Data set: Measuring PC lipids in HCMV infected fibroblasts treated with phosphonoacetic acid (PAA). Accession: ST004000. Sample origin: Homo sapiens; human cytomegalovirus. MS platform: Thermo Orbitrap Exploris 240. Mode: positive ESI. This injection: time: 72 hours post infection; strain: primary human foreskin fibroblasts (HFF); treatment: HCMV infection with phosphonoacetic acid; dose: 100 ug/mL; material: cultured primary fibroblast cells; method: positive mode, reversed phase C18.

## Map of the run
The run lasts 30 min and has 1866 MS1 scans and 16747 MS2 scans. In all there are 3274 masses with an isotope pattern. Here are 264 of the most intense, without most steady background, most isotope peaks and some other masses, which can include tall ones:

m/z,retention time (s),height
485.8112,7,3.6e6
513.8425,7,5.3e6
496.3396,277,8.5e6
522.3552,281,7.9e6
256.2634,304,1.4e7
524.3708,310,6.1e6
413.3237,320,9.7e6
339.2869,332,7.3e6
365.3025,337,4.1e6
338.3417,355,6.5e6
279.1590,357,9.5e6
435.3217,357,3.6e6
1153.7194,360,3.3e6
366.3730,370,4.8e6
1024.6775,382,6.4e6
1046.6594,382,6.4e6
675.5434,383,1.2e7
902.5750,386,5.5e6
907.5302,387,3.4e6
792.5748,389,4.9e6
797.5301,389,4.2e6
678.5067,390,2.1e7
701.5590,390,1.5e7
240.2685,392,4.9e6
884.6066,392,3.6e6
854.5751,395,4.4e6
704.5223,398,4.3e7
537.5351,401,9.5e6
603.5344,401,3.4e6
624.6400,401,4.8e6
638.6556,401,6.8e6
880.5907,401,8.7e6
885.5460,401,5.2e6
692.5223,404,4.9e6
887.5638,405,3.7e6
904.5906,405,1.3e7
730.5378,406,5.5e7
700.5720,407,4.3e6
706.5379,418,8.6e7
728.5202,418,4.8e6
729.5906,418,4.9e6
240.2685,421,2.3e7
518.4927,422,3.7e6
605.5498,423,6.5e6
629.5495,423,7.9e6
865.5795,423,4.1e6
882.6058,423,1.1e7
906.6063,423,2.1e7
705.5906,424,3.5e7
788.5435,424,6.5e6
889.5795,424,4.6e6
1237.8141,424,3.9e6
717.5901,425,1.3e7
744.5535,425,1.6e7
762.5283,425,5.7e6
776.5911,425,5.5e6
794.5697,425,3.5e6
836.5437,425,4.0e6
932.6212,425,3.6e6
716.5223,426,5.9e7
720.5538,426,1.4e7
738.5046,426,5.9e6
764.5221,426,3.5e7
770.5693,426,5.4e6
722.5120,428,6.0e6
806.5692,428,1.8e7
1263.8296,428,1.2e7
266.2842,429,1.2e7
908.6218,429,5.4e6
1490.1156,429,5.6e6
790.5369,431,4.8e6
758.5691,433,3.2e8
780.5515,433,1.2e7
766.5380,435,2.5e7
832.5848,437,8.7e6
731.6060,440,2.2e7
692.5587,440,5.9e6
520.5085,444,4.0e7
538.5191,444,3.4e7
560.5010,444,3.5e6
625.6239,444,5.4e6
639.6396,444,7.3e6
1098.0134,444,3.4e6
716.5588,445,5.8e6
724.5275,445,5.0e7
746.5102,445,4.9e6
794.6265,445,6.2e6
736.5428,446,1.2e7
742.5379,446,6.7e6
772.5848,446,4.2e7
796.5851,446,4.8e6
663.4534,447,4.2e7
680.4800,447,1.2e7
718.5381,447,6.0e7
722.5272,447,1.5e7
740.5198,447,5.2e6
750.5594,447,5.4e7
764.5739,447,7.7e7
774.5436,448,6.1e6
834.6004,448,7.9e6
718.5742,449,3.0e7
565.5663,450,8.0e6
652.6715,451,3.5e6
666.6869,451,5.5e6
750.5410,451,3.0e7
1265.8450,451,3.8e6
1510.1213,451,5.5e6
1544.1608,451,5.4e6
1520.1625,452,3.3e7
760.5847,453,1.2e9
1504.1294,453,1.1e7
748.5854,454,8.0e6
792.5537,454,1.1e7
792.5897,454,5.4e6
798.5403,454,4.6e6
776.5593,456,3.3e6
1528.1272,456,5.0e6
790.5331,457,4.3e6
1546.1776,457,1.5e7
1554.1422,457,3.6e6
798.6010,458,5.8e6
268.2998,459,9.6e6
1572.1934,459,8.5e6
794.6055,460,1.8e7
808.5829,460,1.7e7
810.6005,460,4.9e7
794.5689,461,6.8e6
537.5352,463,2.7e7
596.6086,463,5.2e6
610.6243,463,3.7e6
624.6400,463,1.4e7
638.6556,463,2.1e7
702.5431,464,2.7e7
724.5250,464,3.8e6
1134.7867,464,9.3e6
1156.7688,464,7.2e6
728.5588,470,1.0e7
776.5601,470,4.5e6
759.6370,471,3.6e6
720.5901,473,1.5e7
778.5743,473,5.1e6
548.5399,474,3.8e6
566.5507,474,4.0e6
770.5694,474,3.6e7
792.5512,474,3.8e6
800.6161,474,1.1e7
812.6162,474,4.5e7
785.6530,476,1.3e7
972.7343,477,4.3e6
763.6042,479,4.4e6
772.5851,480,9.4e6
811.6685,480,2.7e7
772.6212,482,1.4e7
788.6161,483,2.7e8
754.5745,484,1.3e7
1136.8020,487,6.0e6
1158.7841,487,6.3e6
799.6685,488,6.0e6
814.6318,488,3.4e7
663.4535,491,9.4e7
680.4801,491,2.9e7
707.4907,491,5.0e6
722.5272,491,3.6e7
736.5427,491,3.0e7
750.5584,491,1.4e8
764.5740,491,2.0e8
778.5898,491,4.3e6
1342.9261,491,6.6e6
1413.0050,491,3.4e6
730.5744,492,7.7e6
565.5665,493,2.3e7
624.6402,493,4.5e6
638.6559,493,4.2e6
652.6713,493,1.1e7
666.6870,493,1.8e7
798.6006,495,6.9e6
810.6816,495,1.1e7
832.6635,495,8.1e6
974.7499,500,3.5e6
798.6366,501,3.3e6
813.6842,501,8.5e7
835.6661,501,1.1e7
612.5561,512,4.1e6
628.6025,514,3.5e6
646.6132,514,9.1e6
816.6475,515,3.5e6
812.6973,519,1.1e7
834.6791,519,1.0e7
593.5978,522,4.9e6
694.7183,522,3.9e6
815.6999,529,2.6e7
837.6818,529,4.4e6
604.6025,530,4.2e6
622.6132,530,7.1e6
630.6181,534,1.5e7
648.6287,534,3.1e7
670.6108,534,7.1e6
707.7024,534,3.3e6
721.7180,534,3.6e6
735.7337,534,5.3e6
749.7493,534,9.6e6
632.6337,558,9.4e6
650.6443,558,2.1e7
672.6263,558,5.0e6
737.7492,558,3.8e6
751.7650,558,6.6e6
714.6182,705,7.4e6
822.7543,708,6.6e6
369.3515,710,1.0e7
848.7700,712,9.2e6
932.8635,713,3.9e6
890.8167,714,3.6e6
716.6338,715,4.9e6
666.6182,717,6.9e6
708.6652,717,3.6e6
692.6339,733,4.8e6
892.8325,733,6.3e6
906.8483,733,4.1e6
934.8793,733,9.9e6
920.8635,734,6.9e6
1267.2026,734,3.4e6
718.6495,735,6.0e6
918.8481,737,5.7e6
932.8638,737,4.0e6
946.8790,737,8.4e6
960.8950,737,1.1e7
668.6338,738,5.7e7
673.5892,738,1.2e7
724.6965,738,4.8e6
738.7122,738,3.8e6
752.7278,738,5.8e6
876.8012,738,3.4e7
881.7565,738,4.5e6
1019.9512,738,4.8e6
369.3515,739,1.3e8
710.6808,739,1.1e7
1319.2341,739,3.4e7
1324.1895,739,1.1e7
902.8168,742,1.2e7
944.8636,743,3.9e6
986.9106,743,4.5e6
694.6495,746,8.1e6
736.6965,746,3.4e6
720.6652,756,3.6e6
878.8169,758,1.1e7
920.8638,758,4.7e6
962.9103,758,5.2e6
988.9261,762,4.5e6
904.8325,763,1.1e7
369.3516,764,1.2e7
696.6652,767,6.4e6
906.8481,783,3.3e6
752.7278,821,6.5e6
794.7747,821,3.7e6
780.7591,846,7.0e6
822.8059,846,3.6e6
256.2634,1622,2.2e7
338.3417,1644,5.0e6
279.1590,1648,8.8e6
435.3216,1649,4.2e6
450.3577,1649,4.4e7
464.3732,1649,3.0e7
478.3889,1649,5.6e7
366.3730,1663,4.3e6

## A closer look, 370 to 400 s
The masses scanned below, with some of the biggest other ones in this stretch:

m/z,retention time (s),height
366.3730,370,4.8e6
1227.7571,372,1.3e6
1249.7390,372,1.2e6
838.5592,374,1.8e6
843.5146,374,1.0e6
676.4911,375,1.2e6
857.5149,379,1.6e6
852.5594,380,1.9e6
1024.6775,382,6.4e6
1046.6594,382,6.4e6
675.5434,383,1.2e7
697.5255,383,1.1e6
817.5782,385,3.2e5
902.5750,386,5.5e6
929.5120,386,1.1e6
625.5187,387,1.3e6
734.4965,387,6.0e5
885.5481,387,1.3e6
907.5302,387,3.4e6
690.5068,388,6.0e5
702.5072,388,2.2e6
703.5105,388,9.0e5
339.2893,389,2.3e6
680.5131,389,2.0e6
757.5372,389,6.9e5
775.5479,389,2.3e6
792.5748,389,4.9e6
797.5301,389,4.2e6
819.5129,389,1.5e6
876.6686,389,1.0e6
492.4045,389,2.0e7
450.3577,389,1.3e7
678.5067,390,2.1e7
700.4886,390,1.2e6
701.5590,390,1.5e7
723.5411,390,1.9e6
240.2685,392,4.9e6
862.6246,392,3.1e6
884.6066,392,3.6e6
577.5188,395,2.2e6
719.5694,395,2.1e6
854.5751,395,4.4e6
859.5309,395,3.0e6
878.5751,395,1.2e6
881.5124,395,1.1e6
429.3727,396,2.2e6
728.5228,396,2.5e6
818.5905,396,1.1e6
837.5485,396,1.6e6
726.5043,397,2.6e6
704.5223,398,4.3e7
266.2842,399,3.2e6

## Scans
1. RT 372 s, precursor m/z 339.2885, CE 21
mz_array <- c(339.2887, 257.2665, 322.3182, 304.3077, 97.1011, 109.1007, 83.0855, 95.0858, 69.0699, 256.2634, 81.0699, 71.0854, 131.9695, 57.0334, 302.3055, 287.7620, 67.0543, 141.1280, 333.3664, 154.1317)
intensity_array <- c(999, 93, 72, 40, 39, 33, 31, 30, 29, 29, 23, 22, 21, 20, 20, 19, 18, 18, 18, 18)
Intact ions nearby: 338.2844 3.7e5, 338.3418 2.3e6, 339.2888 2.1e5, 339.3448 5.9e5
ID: Ion formula probably C21H39O3+. This scan alone may not settle the call. The spectrum may be mixed.

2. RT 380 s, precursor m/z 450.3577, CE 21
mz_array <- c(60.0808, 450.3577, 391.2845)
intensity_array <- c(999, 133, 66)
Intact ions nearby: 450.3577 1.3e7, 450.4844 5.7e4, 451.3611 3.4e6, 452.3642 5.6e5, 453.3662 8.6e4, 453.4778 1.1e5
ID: The ion is C27H48NO4+. Confidence 0.97.
Peak formulas, by exact mass: 450.3577: C27H48NO4+ precursor; 391.2845: C24H39O4+ (loss of C3H9N); 60.0808: C3H10N+

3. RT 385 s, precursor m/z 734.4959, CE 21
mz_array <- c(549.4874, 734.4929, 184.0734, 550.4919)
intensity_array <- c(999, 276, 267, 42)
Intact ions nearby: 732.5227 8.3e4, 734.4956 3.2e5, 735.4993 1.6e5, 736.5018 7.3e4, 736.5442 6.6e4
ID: [M+H]+ of PS 32:1, C38H72NO10P (rule-based lipid annotation).
Peak formulas, by exact mass: 734.4929: C38H73NO10P+ precursor; 549.4874: C35H65O4+

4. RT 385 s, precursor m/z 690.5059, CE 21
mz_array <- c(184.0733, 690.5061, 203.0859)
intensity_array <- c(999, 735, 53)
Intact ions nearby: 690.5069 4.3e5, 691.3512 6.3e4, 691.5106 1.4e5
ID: phosphatidylcholine; PC 29:1; C37H72NO8P; [M+H]+. Only the total of carbons and double bonds is known.
Peak formulas, by exact mass: 690.5061: C37H73NO8P+ precursor; 203.0859: C16H11+; 184.0733: C5H15NO4P+

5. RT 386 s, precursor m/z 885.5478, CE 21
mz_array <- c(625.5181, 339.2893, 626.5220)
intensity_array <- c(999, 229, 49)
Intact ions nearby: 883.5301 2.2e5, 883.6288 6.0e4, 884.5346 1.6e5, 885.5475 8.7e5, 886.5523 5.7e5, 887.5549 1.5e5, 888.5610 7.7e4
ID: C47H82O13P+; most likely C47H81O13P as [M+H]+. No structure assigned. Confidence 0.98. Likely class: Glycerophospholipids.
Peak formulas, by exact mass: 339.2893: C21H39O3+

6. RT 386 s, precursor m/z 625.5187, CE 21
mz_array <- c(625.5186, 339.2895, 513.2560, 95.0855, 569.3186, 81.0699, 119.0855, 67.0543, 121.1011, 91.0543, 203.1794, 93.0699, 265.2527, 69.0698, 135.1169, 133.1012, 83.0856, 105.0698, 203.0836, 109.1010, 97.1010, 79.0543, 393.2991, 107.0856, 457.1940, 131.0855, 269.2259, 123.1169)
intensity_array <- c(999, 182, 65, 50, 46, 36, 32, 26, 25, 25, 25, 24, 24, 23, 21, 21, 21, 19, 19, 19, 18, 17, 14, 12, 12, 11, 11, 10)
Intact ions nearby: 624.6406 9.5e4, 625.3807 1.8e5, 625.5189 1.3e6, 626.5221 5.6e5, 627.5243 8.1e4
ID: Comes out with scan 5, whose fragments include this mass, so it may be a piece broken off in the ion source. Without that clue: C41H69O4+; most likely C41H70O5 as [M+H-H2O]+. No structure assigned. Confidence 0.73.
Peak formulas, by exact mass: 625.5186: C41H69O4+ precursor; 393.2991: C24H41O4+; 339.2895: C21H39O3+; 269.2259: C20H29+; 265.2527: C18H33O+; 203.1794: C15H23+; 135.1169: C10H15+; 133.1012: C10H13+; 131.0855: C10H11+; 123.1169: C9H15+; 121.1011: C9H13+; 119.0855: C9H11+; 109.1010: C8H13+; 107.0856: C8H11+; 105.0698: C8H9+; 97.1010: C7H13+; 95.0855: C7H11+; 93.0699: C7H9+; 91.0543: C7H7+; 83.0856: C6H11+; 81.0699: C6H9+; 79.0543: C6H7+; 69.0698: C5H9+; 67.0543: C5H7+

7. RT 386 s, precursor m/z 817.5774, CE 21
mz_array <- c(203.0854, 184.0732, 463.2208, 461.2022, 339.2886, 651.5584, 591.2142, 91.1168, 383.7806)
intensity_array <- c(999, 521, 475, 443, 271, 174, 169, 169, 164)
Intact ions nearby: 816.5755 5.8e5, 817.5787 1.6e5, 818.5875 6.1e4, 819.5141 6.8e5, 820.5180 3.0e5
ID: Ion formula probably C44H83NO10P+. Confidence 0.81. Likely class: Glycerophospholipids. What was isolated is the M+1 isotope of that ion.

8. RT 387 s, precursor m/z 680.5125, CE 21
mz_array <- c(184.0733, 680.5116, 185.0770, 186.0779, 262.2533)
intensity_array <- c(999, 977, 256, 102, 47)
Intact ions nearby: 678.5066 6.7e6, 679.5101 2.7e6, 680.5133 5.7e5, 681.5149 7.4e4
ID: Probably PC 28:0, C36H72NO8P, as [M+H]+. What was isolated is the M+2 isotope of that ion. Confidence 0.70.

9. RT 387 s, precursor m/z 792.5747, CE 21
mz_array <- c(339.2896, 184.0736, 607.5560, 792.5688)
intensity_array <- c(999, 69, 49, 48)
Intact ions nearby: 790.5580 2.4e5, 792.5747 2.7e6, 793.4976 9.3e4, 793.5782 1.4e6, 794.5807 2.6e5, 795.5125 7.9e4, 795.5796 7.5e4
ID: Ion formula probably C42H83NO10P+. Confidence 0.77. Likely class: Glycerophospholipids.
Peak formulas, by exact mass: 792.5688: C42H83NO10P+ precursor; 339.2896: C21H39O3+; 184.0736: C5H15NO4P+

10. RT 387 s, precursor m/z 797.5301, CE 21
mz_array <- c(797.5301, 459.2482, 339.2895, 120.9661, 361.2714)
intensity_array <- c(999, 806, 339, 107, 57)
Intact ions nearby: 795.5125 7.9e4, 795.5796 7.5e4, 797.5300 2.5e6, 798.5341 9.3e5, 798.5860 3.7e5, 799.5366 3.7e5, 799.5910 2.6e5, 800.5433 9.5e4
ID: Comes out with scan 9, and together they fit one molecule, C42H79O10P, as [M+NH4]+ there and [M+Na]+ here. That would make the ion C42H79NaO10P+.
Peak formulas, by exact mass: 797.5301: C42H79NaO10P+ precursor; 459.2482: C21H41NaO7P+; 361.2714: C21H38NaO3+; 339.2895: C21H39O3+

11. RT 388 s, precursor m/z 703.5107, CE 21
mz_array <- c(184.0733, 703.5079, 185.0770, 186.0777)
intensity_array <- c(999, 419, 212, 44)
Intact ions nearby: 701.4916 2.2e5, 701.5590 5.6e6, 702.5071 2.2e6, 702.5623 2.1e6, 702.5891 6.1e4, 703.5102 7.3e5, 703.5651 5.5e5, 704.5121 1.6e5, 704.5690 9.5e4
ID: [M+H]+ of PC 30:2, C38H72NO8P. What was isolated is the M+1 isotope of that ion. Confidence 0.93.

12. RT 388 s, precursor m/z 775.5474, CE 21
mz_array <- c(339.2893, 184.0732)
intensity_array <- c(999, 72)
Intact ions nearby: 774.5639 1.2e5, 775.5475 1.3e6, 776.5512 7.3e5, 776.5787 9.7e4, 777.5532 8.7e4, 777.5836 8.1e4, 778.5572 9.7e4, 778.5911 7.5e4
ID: Appears at about the same time as scan 9, and the two masses fit one molecule, C42H79O10P, as [M+NH4]+ there and [M+H]+ here. So this ion is probably C42H80O10P+.
Peak formulas, by exact mass: 339.2893: C21H39O3+

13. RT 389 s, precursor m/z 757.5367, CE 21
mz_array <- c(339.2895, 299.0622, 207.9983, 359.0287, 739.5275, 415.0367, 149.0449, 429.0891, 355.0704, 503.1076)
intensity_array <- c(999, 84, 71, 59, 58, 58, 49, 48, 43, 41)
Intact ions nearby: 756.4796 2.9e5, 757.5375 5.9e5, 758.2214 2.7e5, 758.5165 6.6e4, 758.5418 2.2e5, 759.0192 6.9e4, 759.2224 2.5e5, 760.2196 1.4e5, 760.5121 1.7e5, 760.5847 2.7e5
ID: Ion formula probably C42H78O9P+. Confidence 0.77.
Peak formulas, by exact mass: 739.5275: C42H76O8P+ (loss of H2O); 339.2895: C21H39O3+; 149.0449: C5H9O5+

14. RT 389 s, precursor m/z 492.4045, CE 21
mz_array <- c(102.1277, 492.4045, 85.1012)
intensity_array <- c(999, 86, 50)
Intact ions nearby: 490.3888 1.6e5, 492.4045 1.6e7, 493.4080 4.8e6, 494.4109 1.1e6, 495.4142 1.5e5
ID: Tentatively CCCCCCNC(=O)CCC(C)C1CCC2C3C(O)CC4CC(O)CCC4(C)C3CC(O)C12C (C30H53NO4, [M+H]+). Confidence 0.51.
Peak formulas, by exact mass: 492.4045: C30H54NO4+ precursor; 102.1277: C6H16N+; 85.1012: C6H13+
Chance of each structure for C30H53NO4 [M+H]+: CCCCCCNC(=O)CCC(C)C1CCC2C3C(O)CC4CC(O)CCC4(C)C3CC(O)C12C, p=51%; CCCCCCNC(=O)CCC(C)C1CCC2C3C(O)C(O)C4CC(O)CCC4(C)C3CCC12C (in silico), p=4%; not listed, p=45%

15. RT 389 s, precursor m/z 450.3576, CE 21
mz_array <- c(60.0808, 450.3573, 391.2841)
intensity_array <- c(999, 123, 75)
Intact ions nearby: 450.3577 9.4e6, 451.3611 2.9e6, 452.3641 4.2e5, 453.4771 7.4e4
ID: The ion is C27H48NO4+. Confidence 0.97.
Peak formulas, by exact mass: 450.3573: C27H48NO4+ precursor; 391.2841: C24H39O4+ (loss of C3H9N); 60.0808: C3H10N+

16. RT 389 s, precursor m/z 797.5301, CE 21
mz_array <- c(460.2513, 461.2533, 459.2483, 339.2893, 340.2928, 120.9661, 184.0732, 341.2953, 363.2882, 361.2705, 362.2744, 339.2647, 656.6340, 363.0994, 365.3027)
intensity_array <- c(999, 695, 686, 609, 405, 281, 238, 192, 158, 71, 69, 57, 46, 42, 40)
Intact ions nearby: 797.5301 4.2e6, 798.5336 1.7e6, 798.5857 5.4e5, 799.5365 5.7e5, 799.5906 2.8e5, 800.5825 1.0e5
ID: Comes out with scan 12, and the two masses fit one molecule, C42H79O10P, as [M+H]+ there and [M+Na]+ here. That would make the ion C42H79NaO10P+.

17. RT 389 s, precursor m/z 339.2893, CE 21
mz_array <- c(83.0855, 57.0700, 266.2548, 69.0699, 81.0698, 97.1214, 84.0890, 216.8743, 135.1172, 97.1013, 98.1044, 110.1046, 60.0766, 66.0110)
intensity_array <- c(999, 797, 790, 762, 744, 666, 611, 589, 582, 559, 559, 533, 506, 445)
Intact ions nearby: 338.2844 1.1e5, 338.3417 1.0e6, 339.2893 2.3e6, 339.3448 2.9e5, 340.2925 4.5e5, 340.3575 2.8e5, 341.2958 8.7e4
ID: Appears at about the same time as scan 12, whose fragments include this mass, so it may be a piece broken off in the ion source. From this scan alone: Ion formula probably C21H39O3+. Possibly formed in the source.

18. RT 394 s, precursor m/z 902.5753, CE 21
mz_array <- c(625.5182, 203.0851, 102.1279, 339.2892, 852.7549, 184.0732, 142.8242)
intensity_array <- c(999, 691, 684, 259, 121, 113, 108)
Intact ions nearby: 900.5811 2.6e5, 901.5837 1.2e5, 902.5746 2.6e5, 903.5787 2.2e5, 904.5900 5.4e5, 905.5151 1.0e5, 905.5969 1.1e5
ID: Appears at about the same time as scan 5, and together they fit one molecule, C47H81O13P, as [M+H]+ there and [M+NH4]+ here. That would make the ion C47H85NO13P+.
Peak formulas, by exact mass: 339.2892: C21H39O3+; 203.0851: C16H11+; 184.0732: C5H15NO4P+

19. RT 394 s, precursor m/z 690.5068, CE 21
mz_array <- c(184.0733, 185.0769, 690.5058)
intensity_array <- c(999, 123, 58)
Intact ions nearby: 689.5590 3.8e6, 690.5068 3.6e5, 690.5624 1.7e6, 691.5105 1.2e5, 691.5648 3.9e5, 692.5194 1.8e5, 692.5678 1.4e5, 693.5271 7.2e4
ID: C37H73NO8P+; most likely C37H72NO8P as [M+H]+. No structure assigned. Confidence 0.76. Likely class: Glycerophospholipids. The spectrum may be mixed.
Peak formulas, by exact mass: 690.5058: C37H73NO8P+ precursor; 184.0733: C5H15NO4P+

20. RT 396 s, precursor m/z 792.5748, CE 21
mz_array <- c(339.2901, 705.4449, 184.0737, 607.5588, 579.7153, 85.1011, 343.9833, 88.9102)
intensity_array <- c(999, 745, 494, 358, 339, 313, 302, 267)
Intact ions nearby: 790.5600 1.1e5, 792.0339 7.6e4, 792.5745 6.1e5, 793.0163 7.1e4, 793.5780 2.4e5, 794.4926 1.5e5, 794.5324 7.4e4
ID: Appears at about the same time as scan 12, and the two masses fit one molecule, C42H79O10P, as [M+H]+ there and [M+NH4]+ here. That would make the ion C42H83NO10P+.
Peak formulas, by exact mass: 339.2901: C21H39O3+; 184.0737: C5H15NO4P+; 85.1011: C6H13+

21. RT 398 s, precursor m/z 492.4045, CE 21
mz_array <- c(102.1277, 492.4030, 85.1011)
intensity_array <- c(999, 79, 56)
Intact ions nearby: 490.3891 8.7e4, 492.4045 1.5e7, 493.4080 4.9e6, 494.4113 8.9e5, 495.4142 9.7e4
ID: Tentatively CCCCCCNC(=O)CCC(C)C1CCC2C3C(O)CC4CC(O)CCC4(C)C3CC(O)C12C (C30H53NO4, [M+H]+). Confidence 0.51.
Peak formulas, by exact mass: 492.4030: C30H54NO4+ precursor; 102.1277: C6H16N+; 85.1011: C6H13+
Chance of each structure for C30H53NO4 [M+H]+: CCCCCCNC(=O)CCC(C)C1CCC2C3C(O)CC4CC(O)CCC4(C)C3CC(O)C12C, p=51%; CCCCCCNC(=O)CCC(C)C1CCC2C3C(O)C(O)C4CC(O)CCC4(C)C3CCC12C (in silico), p=4%; not listed, p=45%

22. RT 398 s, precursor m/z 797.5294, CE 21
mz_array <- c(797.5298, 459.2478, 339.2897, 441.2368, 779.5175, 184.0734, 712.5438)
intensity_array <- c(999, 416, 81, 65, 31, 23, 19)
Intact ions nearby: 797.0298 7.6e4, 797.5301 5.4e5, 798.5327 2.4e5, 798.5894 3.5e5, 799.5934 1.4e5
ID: Appears at about the same time as scan 12, and the two masses fit one molecule, C42H79O10P, as [M+H]+ there and [M+Na]+ here. The ion is then C42H79NaO10P+.
Peak formulas, by exact mass: 797.5298: C42H79NaO10P+ precursor; 779.5175: C42H77NaO9P+ (loss of H2O); 459.2478: C21H41NaO7P+; 441.2368: C21H39NaO6P+; 339.2897: C21H39O3+

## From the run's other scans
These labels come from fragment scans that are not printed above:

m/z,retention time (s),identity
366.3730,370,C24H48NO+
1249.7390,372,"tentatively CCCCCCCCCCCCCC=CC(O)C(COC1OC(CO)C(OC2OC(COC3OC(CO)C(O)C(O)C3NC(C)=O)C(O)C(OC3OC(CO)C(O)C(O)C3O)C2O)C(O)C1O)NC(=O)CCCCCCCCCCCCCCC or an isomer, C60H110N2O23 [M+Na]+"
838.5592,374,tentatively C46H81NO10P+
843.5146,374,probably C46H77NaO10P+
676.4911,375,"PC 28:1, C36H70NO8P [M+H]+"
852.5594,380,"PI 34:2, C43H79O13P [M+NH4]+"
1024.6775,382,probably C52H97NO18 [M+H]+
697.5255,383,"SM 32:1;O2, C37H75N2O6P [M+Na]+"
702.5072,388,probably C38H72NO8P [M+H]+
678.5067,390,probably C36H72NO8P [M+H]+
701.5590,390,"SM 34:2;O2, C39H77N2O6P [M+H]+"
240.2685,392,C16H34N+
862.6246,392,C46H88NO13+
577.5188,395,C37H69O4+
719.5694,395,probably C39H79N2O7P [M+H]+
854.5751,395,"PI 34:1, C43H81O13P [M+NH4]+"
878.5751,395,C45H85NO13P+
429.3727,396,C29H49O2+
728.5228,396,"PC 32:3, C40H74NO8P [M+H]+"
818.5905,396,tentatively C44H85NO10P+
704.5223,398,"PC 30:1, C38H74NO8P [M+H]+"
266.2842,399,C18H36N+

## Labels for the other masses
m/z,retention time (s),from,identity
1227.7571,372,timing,probably [M+H]+ of the molecule that gives 1249.7390 (C60H110N2O23)
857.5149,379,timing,probably [M+Na]+ of the molecule that gives 852.5594 (PI 34:2)
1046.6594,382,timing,probably [M+Na]+ of the molecule that gives 1024.6775 (C52H97NO18)
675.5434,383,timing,probably [M+H]+ of the molecule that gives 697.5255 (SM 32:1;O2)
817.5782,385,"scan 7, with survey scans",probably an isotope peak of 816.5748
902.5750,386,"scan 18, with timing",probably [M+NH4]+ of the molecule that gives 885.5481 (C47H81O13P)
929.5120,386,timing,probably [M+2Na-H]+ of the molecule that gives 885.5481 (C47H81O13P)
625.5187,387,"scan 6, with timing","C41H69O4+, probably an in-source fragment of the molecule that gives 885.5481 (C47H81O13P)"
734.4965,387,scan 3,"PS 32:1, C38H72NO10P [M+H]+"
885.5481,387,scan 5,probably C47H81O13P [M+H]+
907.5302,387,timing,probably [M+Na]+ of the molecule that gives 885.5481 (C47H81O13P)
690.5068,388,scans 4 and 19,"PC 29:1, C37H72NO8P [M+H]+"
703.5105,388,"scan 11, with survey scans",probably an isotope peak of 702.5072
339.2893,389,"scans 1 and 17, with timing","C21H39O3+, probably an in-source fragment of the molecule that gives 775.5479 (C42H79O10P)"
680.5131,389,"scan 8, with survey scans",probably an isotope peak of 678.5067
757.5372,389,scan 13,tentatively C42H78O9P+
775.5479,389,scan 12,probably C42H79O10P [M+H]+
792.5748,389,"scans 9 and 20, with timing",probably [M+NH4]+ of the molecule that gives 775.5479 (C42H79O10P)
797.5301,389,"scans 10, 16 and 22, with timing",probably [M+Na]+ of the molecule that gives 775.5479 (C42H79O10P)
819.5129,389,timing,probably [M+2Na-H]+ of the molecule that gives 775.5479 (C42H79O10P)
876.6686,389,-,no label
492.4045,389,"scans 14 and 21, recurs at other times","tentatively CCCCCCNC(=O)CCC(C)C1CCC2C3C(O)CC4CC(O)CCC4(C)C3CC(O)C12C, C30H53NO4 [M+H]+ (perhaps background, or a peak's tail)"
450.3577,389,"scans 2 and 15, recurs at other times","C27H48NO4+ (perhaps background, or a peak's tail)"
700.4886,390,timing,probably [M+Na]+ of the molecule that gives 678.5067 (C36H72NO8P)
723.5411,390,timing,probably [M+Na]+ of the molecule that gives 701.5590 (SM 34:2;O2)
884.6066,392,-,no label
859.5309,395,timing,probably [M+Na]+ of the molecule that gives 854.5751 (PI 34:1)
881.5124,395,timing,probably [M+2Na-H]+ of the molecule that gives 854.5751 (PI 34:1)
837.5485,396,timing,probably [M+H]+ of the molecule that gives 854.5751 (PI 34:1)
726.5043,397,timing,probably [M+Na]+ of the molecule that gives 704.5223 (PC 30:1)

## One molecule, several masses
- At 372 s, 2 masses probably come from one molecule, tentatively CCCCCCCCCCCCCC=CC(O)C(COC1OC(CO)C(OC2OC(COC3OC(CO)C(O)C(O)C3NC(C)=O)C(O)C(OC3OC(CO)C(O)C(O)C3O)C2O)C(O)C1O)NC(=O)CCCCCCCCCCCCCCC or an isomer (C60H110N2O23): 1249.7390 [M+Na]+ and 1227.7571 [M+H]+.
- At 380 s, 2 masses probably come from one molecule, PI 34:2 (C43H79O13P): 852.5594 [M+NH4]+ and 857.5149 [M+Na]+.
- At 382 s, 2 masses probably come from one molecule, C52H97NO18: 1024.6775 [M+H]+ and 1046.6594 [M+Na]+.
- At 383 s, 2 masses probably come from one molecule, SM 32:1;O2 (C37H75N2O6P): 697.5255 [M+Na]+ and 675.5434 [M+H]+.
- At 387 s, 5 masses probably come from one molecule, C47H81O13P: 885.5481 [M+H]+, 907.5302 [M+Na]+, 902.5750 [M+NH4]+, 929.5120 [M+2Na-H]+ and 625.5187 fragment.
- At 389 s, 5 masses probably come from one molecule, C42H79O10P: 775.5479 [M+H]+, 797.5301 [M+Na]+, 792.5748 [M+NH4]+, 819.5129 [M+2Na-H]+ and 339.2893 fragment.
- At 390 s, 2 masses probably come from one molecule, SM 34:2;O2 (C39H77N2O6P): 701.5590 [M+H]+ and 723.5411 [M+Na]+.
- At 390 s, 2 masses probably come from one molecule, C36H72NO8P: 678.5067 [M+H]+ and 700.4886 [M+Na]+.
- At 395 s, 4 masses probably come from one molecule, PI 34:1 (C43H81O13P): 854.5751 [M+NH4]+, 837.5485 [M+H]+, 859.5309 [M+Na]+ and 881.5124 [M+2Na-H]+.
- At 398 s, 2 masses probably come from one molecule, PC 30:1 (C38H74NO8P): 704.5223 [M+H]+ and 726.5043 [M+Na]+.